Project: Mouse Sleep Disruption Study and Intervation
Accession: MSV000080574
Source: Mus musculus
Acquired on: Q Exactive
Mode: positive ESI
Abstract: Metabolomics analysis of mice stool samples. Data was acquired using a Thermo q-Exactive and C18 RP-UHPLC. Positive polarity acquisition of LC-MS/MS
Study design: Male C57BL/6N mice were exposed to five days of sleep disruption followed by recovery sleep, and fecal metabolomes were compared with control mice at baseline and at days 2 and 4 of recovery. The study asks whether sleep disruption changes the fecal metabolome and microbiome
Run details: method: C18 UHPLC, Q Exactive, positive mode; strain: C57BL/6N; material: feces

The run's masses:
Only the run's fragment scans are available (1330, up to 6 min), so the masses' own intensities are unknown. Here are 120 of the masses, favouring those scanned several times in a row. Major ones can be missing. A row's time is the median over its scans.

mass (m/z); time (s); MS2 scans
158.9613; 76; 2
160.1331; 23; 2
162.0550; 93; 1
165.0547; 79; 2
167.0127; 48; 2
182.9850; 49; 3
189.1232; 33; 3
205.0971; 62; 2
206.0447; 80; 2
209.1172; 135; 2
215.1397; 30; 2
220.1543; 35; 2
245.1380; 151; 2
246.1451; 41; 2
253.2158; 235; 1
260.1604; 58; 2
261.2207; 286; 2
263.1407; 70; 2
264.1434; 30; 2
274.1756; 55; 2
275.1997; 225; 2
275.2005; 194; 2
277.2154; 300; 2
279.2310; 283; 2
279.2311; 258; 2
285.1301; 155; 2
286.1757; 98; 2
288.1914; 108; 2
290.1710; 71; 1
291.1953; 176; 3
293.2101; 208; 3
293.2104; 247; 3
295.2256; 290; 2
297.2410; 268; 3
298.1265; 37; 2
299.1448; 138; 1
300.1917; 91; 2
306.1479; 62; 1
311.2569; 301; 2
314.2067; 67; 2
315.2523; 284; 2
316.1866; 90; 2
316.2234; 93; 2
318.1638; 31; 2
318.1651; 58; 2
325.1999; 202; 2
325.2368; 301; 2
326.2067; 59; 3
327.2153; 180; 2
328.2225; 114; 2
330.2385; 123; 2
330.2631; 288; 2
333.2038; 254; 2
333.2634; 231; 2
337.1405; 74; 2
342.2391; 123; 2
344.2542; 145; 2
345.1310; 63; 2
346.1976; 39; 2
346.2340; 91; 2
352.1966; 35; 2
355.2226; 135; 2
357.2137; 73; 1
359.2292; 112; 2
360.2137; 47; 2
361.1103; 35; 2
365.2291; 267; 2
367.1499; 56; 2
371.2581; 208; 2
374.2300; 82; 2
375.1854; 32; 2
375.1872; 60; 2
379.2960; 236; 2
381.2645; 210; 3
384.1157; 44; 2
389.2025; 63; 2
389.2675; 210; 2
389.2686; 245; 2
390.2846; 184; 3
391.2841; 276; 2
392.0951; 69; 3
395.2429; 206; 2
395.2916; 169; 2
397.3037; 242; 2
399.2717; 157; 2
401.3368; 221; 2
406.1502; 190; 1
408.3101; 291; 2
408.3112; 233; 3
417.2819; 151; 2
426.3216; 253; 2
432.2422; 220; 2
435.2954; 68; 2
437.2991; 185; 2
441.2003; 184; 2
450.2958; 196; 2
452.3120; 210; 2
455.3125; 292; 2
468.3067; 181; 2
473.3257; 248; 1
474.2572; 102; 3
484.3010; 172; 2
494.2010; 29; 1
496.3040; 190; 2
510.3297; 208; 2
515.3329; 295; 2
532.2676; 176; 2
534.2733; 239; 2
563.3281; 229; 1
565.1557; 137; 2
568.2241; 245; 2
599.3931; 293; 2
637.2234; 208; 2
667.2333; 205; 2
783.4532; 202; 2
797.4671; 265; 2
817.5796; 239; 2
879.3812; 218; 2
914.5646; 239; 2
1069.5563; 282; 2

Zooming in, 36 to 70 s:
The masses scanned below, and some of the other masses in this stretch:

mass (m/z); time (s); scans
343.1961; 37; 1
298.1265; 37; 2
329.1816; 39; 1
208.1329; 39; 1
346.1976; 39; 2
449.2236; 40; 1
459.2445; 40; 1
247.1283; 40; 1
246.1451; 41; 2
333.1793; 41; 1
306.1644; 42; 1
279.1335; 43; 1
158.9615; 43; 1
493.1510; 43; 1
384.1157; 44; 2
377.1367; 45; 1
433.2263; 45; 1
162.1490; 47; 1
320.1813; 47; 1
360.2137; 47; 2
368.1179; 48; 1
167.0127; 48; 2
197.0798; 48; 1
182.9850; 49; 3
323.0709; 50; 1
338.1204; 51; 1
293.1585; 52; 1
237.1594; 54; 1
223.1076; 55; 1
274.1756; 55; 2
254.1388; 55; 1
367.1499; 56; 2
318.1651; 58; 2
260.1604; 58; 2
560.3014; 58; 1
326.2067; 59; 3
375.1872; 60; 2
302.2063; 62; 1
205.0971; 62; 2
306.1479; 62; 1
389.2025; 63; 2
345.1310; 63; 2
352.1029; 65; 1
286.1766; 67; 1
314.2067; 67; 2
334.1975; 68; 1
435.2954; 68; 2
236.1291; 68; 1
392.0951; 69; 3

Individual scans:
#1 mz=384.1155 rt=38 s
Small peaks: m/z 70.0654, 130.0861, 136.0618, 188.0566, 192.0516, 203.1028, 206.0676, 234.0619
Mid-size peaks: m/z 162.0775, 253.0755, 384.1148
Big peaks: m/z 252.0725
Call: [M+H]+, C14H17N5O8, OCC1OC(n2cnc3c(NC(CC(=O)O)C(=O)O)ncnc32)C(O)C1O, S-N6-succinyladenosine [level 2]. Compound class: Purine nucleosides.
Peak formulas, by exact mass: 136.0618 C5H6N5+ protonated adenine; 162.0775 C7H8N5+; 188.0566 C8H6N5O+; 192.0516 C7H6N5O2+; 206.0676 C8H8N5O2+; 252.0725 C9H10N5O4+; 384.1148 precursor

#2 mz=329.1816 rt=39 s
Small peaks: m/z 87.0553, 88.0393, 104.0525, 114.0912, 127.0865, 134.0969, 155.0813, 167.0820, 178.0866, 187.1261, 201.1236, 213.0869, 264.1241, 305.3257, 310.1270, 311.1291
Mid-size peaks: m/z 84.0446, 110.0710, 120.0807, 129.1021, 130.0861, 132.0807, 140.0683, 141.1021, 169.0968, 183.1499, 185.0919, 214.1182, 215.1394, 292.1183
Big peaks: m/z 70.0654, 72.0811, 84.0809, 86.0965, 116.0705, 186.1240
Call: C14H25N4O5+; most likely C14H24N4O5 as [M+H]+. No structure assigned. Confidence 0.96.
Peak formulas, by exact mass: 70.0654 C4H8N+; 72.0811 C4H10N+; 84.0446 C4H6NO+; 84.0809 C5H10N+; 86.0965 C5H12N+; 87.0553 C3H7N2O+; 88.0393 C3H6NO2+; 110.0710 C5H8N3+; 114.0912 C6H12NO+; 116.0705 C5H10NO2+; 120.0807 C8H10N+; 127.0865 C6H11N2O+; 129.1021 C6H13N2O+; 130.0861 C6H12NO2+; 132.0807 C9H10N+; 134.0969 C9H12N+; 140.0683 C5H8N4O+•; 141.1021 C7H13N2O+; 155.0813 C7H11N2O2+; 167.0820 C8H11N2O2+; 169.0968 C8H13N2O2+; 178.0866 C10H12NO2+; 183.1499 C10H19N2O+; 185.0919 C8H13N2O3+; 186.1240 C8H16N3O2+; 201.1236 C9H17N2O3+; 213.0869 C9H13N2O4+; 214.1182 C9H16N3O3+; 215.1394 C10H19N2O3+
Candidates for C14H24N4O5 [M+H]+, with the chance of each: Asn-Val-Pro, CC(C)C(NC(=O)C(N)CC(N)=O)C(=O)N1CCCC1C(=O)O 48%; not listed 52%

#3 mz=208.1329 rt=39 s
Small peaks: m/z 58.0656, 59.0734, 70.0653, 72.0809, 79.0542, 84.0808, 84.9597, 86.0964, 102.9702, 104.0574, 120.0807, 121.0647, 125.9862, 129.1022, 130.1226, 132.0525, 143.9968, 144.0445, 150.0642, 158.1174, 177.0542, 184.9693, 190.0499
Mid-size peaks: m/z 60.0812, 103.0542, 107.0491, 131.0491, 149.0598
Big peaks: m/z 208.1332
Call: The ion is C12H18NO2+. Confidence 1.00.
Peak formulas, by exact mass: 58.0656 C3H8N+; 60.0812 C3H10N+; 79.0542 C6H7+; 84.0808 C5H10N+; 103.0542 C8H7+; 107.0491 C7H7O+; 131.0491 C9H7O+; 149.0598 C9H9O2+ loss of C3H9N; 158.1174 C8H16NO2+ loss of C4H2; 208.1332 precursor

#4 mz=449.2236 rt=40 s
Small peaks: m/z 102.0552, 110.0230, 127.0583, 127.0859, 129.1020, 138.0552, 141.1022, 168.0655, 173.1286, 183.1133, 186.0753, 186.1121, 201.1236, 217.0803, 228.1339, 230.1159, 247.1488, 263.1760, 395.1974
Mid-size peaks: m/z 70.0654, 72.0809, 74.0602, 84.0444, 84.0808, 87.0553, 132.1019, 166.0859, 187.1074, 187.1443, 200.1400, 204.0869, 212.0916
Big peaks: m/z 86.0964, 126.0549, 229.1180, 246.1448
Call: C18H33N4O9+; most likely C18H32N4O9 as [M+H]+. No structure assigned. Confidence 0.95.
Peak formulas, by exact mass: 70.0654 C4H8N+; 72.0809 C4H10N+; 74.0602 C3H8NO+; 84.0444 C4H6NO+; 84.0808 C5H10N+; 86.0964 C5H12N+; 87.0553 C3H7N2O+; 110.0230 C5H4NO2+; 126.0549 C6H8NO2+; 129.1020 C6H13N2O+; 132.1019 C6H14NO2+; 138.0552 C7H8NO2+; 141.1022 C7H13N2O+; 166.0859 C9H12NO2+; 183.1133 C9H15N2O2+; 186.0753 C8H12NO4+; 187.1074 C8H15N2O3+; 187.1443 C9H19N2O2+; 200.1400 C9H18N3O2+; 201.1236 C9H17N2O3+; 204.0869 C8H14NO5+; 212.0916 C10H14NO4+; 217.0803 C8H13N2O5+; 229.1180 C10H17N2O4+; 246.1448 C10H20N3O4+
Candidates for C18H32N4O9 [M+H]+, with the chance of each: CC(=O)NC1C(NC(=O)CC(N)C(=O)NC(CC(C)C)C(=O)O)OC(CO)C(O)C1O (in silico) 10%; CCC(C)C(NC(=O)C(N)CC(=O)NC1OC(CO)C(O)C(O)C1NC(C)=O)C(=O)O (in silico) 3%; not listed 87%

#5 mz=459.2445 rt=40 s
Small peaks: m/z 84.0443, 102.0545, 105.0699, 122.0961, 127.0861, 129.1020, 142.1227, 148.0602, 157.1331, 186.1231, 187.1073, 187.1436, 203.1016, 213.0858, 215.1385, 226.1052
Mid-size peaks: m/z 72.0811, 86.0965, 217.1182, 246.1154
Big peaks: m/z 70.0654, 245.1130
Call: The ion is C20H35N4O8+. Confidence 0.93. Class: Polypeptides.
Peak formulas, by exact mass: 70.0654 C4H8N+; 72.0811 C4H10N+; 86.0965 C5H12N+; 122.0961 C8H12N+; 129.1020 C6H13N2O+; 148.0602 C5H10NO4+; 187.1073 C8H15N2O3+; 215.1385 C10H19N2O3+; 217.1182 C9H17N2O4+; 245.1130 C10H17N2O5+

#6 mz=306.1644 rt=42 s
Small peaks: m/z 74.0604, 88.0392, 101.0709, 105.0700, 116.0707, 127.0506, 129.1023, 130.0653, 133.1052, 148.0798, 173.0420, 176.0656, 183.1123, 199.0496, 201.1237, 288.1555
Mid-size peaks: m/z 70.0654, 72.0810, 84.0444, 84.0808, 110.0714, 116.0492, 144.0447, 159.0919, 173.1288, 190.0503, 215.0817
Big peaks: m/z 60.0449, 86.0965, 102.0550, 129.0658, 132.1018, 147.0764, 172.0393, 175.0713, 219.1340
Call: C12H24N3O6+; most likely C12H23N3O6 as [M+H]+. No structure assigned. Confidence 0.95. Class: Polypeptides.
Peak formulas, by exact mass: 60.0449 C2H6NO+; 70.0654 C4H8N+; 72.0810 C4H10N+; 74.0604 C3H8NO+; 84.0444 C4H6NO+; 84.0808 C5H10N+; 86.0965 C5H12N+; 88.0392 C3H6NO2+; 101.0709 C4H9N2O+; 102.0550 C4H8NO2+; 105.0700 C8H9+; 110.0714 C5H8N3+; 116.0492 C8H6N+; 116.0707 C5H10NO2+; 127.0506 C5H7N2O2+; 129.0658 C5H9N2O2+; 129.1023 C6H13N2O+; 130.0653 C9H8N+; 132.1018 C6H14NO2+; 144.0447 C9H6NO+; 147.0764 C5H11N2O3+; 159.0919 C10H11N2+; 173.1288 C8H17N2O2+; 175.0713 C6H11N2O4+; 176.0656 C5H10N3O4+; 183.1123 C9H15N2O2+; 201.1237 C9H17N2O3+; 219.1340 C9H19N2O4+ loss of C3H5NO2; 288.1555 C12H22N3O5+ loss of H2O
Candidates for C12H23N3O6 [M+H]+, with the chance of each: Ser-Ser-Leu, CC(C)CC(NC(=O)C(CO)NC(=O)C(N)CO)C(=O)O 49%; Ser-Ser-Ile, CCC(C)C(NC(=O)C(CO)NC(=O)C(N)CO)C(=O)O 10%; not listed 41%

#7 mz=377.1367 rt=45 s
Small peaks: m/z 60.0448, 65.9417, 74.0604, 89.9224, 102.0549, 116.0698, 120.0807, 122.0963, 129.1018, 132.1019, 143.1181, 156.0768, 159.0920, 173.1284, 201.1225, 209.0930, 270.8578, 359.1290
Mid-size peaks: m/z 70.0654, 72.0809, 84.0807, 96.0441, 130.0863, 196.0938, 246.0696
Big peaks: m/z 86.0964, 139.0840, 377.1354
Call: Best ion formula, uncertain: C18H22ClN4O3+. Confidence 0.53.
Peak formulas, by exact mass: 60.0448 C2H6NO+; 70.0654 C4H8N+; 72.0809 C4H10N+; 74.0604 C3H8NO+; 84.0807 C5H10N+; 86.0964 C5H12N+; 96.0441 C5H6NO+; 102.0549 C4H8NO2+; 116.0698 C5H10NO2+; 120.0807 C8H10N+; 122.0963 C8H12N+; 129.1018 C6H13N2O+; 130.0863 C6H12NO2+; 132.1019 C6H14NO2+; 143.1181 C7H15N2O+; 156.0768 C6H10N3O2+; 159.0920 C10H11N2+; 173.1284 C8H17N2O2+; 201.1225 C9H17N2O3+; 359.1290 C18H20ClN4O2+ loss of H2O; 377.1354 precursor

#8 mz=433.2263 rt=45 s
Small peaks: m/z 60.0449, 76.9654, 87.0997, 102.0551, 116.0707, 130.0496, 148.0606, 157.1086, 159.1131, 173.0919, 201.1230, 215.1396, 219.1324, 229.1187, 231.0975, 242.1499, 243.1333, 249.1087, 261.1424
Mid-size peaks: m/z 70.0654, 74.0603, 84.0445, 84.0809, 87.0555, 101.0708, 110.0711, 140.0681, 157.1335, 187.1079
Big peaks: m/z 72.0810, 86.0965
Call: C18H33N4O8+; most likely C18H32N4O8 as [M+H]+. No structure assigned. Confidence 0.94.
Peak formulas, by exact mass: 60.0449 C2H6NO+; 70.0654 C4H8N+; 72.0810 C4H10N+; 74.0603 C3H8NO+; 84.0445 C4H6NO+; 84.0809 C5H10N+; 86.0965 C5H12N+; 87.0555 C3H7N2O+; 101.0708 C4H9N2O+; 102.0551 C4H8NO2+; 110.0711 C5H8N3+; 116.0707 C5H10NO2+; 130.0496 C5H8NO3+; 140.0681 C5H8N4O+•; 148.0606 C5H10NO4+; 157.1086 C6H13N4O+; 157.1335 C8H17N2O+; 159.1131 C7H15N2O2+; 173.0919 C7H13N2O3+; 187.1079 C8H15N2O3+; 201.1230 C9H17N2O3+; 215.1396 C10H19N2O3+; 219.1324 C9H19N2O4+; 229.1187 C10H17N2O4+; 231.0975 C9H15N2O5+; 242.1499 C11H20N3O3+; 243.1333 C11H19N2O4+; 249.1087 C9H17N2O6+

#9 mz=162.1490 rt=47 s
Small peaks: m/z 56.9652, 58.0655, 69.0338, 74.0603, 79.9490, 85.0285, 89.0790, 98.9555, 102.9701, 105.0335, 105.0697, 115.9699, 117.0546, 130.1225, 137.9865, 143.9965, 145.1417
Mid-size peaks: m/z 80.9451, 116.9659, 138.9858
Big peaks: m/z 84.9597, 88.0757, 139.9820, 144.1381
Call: C8H20NO2+; most likely C8H19NO2 as [M+H]+. No structure assigned. Much of the strong signal is not assigned to this ion.

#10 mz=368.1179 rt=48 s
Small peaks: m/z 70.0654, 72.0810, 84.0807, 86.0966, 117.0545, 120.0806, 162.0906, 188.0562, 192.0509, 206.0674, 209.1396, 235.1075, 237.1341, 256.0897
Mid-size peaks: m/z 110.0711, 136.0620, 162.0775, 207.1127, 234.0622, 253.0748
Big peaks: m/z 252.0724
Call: C14H18N5O7+; most likely C14H17N5O7 as [M+H]+. No structure assigned. Confidence 0.97.
Peak formulas, by exact mass: 72.0810 C4H10N+; 84.0807 C5H10N+; 86.0966 C5H12N+; 110.0711 C5H8N3+; 117.0545 C5H9O3+; 120.0806 C8H10N+; 136.0620 C5H6N5+; 162.0775 C7H8N5+; 188.0562 C8H6N5O+; 206.0674 C8H8N5O2+; 207.1127 C11H15N2O2+; 235.1075 C12H15N2O3+; 252.0724 C9H10N5O4+
Candidates for C14H17N5O7 [M+H]+, with the chance of each: O=C(O)CC(Nc1ncnc2c1ncn2C1CC(O)C(CO)O1)C(=O)O (in silico) 21%; not listed 79%

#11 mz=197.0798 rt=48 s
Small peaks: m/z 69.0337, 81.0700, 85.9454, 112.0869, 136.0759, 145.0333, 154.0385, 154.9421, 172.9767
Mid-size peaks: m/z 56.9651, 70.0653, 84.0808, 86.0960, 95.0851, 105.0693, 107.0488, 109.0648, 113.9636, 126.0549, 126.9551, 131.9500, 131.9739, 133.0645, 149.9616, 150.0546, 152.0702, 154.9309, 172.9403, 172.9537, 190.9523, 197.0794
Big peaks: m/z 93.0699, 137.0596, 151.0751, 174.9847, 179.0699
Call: Precursor loses H2O to 179.0699, CH2O2 to 151.0751, C2H4O2 to 137.0596, CH2O2 + H2O to 133.0645. Fragments with one fitting formula: 105.0693 C8H9+, 95.0851 C7H11+, 93.0699 C7H9+, 81.0700 C6H9+.

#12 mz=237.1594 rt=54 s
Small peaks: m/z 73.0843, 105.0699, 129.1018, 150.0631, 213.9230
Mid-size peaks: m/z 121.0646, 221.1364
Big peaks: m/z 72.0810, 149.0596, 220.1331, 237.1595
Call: C13H21N2O2+; most likely C13H20N2O2 as [M+H]+. No structure assigned. Confidence 0.97. Class: Benzene and substituted derivatives.
Peak formulas, by exact mass: 72.0810 C4H10N+; 121.0646 C8H9O+; 149.0596 C9H9O2+ loss of C4H12N2; 220.1331 C13H18NO2+ loss of NH3; 237.1595 precursor
Candidates for C13H20N2O2 [M+H]+, with the chance of each: N-(4-aminobutyl)-3-(2-hydroxyphenyl)propanamide, NCCCCNC(=O)CCc1ccccc1O 10%; N-(4-aminobutyl)-3-(4-hydroxyphenyl)propanimidic acid, NCCCCNC(=O)CCc1ccc(O)cc1 8%; NCCCCNC(=O)CCc1cccc(O)c1 (in silico) 3%; not listed 79%

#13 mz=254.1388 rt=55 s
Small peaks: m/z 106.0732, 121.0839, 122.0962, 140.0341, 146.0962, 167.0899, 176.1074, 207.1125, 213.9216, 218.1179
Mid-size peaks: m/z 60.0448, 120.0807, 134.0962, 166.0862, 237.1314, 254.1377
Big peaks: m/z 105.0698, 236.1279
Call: C13H20NO4+; most likely C13H19NO4 as [M+H]+. No structure assigned. Confidence 0.96.
Peak formulas, by exact mass: 60.0448 C2H6NO+; 105.0698 C8H9+; 120.0807 C8H10N+; 134.0962 C9H12N+; 140.0341 C6H6NO3+; 166.0862 C9H12NO2+ loss of C4H8O2; 236.1279 C13H18NO3+ loss of H2O; 254.1377 precursor

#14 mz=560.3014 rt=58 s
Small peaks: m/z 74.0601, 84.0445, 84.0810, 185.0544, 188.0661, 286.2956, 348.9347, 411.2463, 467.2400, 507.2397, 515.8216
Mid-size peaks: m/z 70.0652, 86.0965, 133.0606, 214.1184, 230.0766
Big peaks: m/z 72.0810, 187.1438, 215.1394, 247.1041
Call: C23H42N7O9+; most likely C23H41N7O9 as [M+H]+. No structure assigned. Confidence 0.95. Class: Carboxylic acids and derivatives.
Peak formulas, by exact mass: 70.0652 C4H8N+; 72.0810 C4H10N+; 74.0601 C3H8NO+; 84.0445 C4H6NO+; 84.0810 C5H10N+; 86.0965 C5H12N+; 133.0606 C4H9N2O3+; 187.1438 C9H19N2O2+; 188.0661 C6H10N3O4+; 214.1184 C9H16N3O3+; 215.1394 C10H19N2O3+; 230.0766 C8H12N3O5+; 247.1041 C8H15N4O5+; 286.2956 C15H36N5+

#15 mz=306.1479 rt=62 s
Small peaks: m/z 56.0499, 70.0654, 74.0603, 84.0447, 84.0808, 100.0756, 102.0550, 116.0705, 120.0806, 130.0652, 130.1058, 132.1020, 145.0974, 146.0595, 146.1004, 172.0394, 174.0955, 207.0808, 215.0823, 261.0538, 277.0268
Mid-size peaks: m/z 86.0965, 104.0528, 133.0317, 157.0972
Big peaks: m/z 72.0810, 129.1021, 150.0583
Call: C12H24N3O4S+; most likely C12H23N3O4S as [M+H]+. No structure assigned. Confidence 0.98. Class: Carboxylic acids and derivatives.
Peak formulas, by exact mass: 70.0654 C4H8N+; 72.0810 C4H10N+; 84.0808 C5H10N+; 86.0965 C5H12N+; 104.0528 C4H10NS+; 120.0806 C8H10N+; 129.1021 C6H13N2O+; 133.0317 C5H9O2S+; 145.0974 C6H13N2O2+; 146.1004 C7H16NS+; 150.0583 C5H12NO2S+; 157.0972 C7H13N2O2+
Candidates for C12H23N3O4S [M+H]+, with the chance of each: Val-Gly-Met, CSCCC(NC(=O)CNC(=O)C(N)C(C)C)C(=O)O 23%; Gly-Val-Met, CSCCC(NC(=O)C(NC(=O)CN)C(C)C)C(=O)O 10%; not listed 67%

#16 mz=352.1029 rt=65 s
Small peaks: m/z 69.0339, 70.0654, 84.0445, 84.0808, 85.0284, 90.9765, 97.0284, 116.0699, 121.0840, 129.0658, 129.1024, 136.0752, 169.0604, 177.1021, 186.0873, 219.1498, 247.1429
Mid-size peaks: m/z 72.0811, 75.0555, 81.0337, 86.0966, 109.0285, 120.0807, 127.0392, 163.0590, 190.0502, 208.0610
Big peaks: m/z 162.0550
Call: The ion is C16H18NO8+. Confidence 0.99.
Peak formulas, by exact mass: 70.0654 C4H8N+; 72.0811 C4H10N+; 81.0337 C5H5O+; 84.0808 C5H10N+; 86.0966 C5H12N+; 109.0285 C6H5O2+; 120.0807 C8H10N+; 127.0392 C6H7O3+; 162.0550 C9H8NO2+; 190.0502 C10H8NO3+; 208.0610 C10H10NO4+

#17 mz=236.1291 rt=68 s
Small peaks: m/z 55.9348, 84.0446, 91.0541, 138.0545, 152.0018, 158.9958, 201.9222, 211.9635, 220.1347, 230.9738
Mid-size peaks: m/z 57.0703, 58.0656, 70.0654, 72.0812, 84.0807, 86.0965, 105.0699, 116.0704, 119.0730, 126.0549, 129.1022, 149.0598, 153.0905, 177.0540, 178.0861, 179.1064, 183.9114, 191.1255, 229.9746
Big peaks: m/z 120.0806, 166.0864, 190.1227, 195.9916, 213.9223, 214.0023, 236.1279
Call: C13H18NO3+; most likely C13H17NO3 as [M+H]+. No structure assigned. Confidence 0.93.
Peak formulas, by exact mass: 57.0703 C4H9+; 58.0656 C3H8N+; 70.0654 C4H8N+; 72.0812 C4H10N+; 84.0446 C4H6NO+; 84.0807 C5H10N+; 86.0965 C5H12N+; 91.0541 C7H7+; 105.0699 C8H9+; 116.0704 C5H10NO2+; 119.0730 C8H9N+•; 120.0806 C8H10N+; 126.0549 C6H8NO2+; 138.0545 C7H8NO2+ loss of C6H10O; 149.0598 C9H9O2+ loss of C4H9NO; 153.0905 C9H13O2+ loss of C4H5NO; 166.0864 C9H12NO2+ loss of C4H6O; 177.0540 C10H9O3+ loss of C3H9N; 178.0861 C10H12NO2+ loss of C3H6O; 179.1064 C11H15O2+ loss of C2H3NO; 190.1227 C12H16NO+ loss of CH2O2; 236.1279 precursor
Candidates for C13H17NO3 [M+H]+, with the chance of each: 2-(2-methylpropanoylamino)-3-phenylpropanoic acid, CC(C)C(=O)NC(Cc1ccccc1)C(=O)O 8%; CC(=O)C(C)NC(Cc1ccccc1)C(=O)O (in silico) 6%; Phe-C4:0, CCCC(=O)NC(Cc1ccccc1)C(=O)O 5%; not listed 81%

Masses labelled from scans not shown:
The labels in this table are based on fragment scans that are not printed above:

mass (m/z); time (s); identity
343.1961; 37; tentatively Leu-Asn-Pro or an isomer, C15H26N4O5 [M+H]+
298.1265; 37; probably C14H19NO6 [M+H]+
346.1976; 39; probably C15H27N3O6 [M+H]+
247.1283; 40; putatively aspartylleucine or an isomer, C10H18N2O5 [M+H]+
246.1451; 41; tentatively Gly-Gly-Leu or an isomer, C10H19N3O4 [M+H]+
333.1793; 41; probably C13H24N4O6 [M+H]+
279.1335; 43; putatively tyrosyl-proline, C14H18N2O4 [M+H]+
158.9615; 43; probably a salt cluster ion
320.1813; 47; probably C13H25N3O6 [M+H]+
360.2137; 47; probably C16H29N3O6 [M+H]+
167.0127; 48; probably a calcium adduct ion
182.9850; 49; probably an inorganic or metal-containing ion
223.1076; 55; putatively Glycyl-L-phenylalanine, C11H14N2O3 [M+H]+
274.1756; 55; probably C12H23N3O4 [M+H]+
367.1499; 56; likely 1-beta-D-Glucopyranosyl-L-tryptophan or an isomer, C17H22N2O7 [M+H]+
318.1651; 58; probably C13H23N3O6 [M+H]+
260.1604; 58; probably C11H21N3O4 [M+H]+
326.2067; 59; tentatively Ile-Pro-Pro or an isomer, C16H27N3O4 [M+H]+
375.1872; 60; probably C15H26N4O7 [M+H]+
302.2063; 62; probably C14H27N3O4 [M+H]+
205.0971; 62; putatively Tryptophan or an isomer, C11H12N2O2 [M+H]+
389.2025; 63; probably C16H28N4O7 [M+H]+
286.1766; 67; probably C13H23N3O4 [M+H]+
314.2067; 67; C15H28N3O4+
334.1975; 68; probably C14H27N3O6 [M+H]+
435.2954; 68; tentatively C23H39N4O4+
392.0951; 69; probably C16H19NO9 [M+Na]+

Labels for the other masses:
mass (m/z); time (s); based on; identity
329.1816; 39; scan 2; probably C14H24N4O5 [M+H]+
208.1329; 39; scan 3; C12H18NO2+
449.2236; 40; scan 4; probably C18H32N4O9 [M+H]+
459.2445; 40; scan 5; C20H35N4O8+
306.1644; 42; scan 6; probably C12H23N3O6 [M+H]+
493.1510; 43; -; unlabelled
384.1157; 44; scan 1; putatively S-N6-succinyladenosine, C14H17N5O8 [M+H]+
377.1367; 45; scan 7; tentatively C18H22ClN4O3+
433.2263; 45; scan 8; probably C18H32N4O8 [M+H]+
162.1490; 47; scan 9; probably C8H19NO2 [M+H]+ (the spectrum may be mixed)
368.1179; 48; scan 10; probably C14H17N5O7 [M+H]+
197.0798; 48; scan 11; unlabelled
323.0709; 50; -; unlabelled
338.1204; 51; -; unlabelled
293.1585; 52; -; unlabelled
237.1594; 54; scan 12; probably C13H20N2O2 [M+H]+
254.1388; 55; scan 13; probably C13H19NO4 [M+H]+
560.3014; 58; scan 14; probably C23H41N7O9 [M+H]+
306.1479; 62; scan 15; probably C12H23N3O4S [M+H]+
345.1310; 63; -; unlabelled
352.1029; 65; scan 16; C16H18NO8+
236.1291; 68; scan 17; probably C13H17NO3 [M+H]+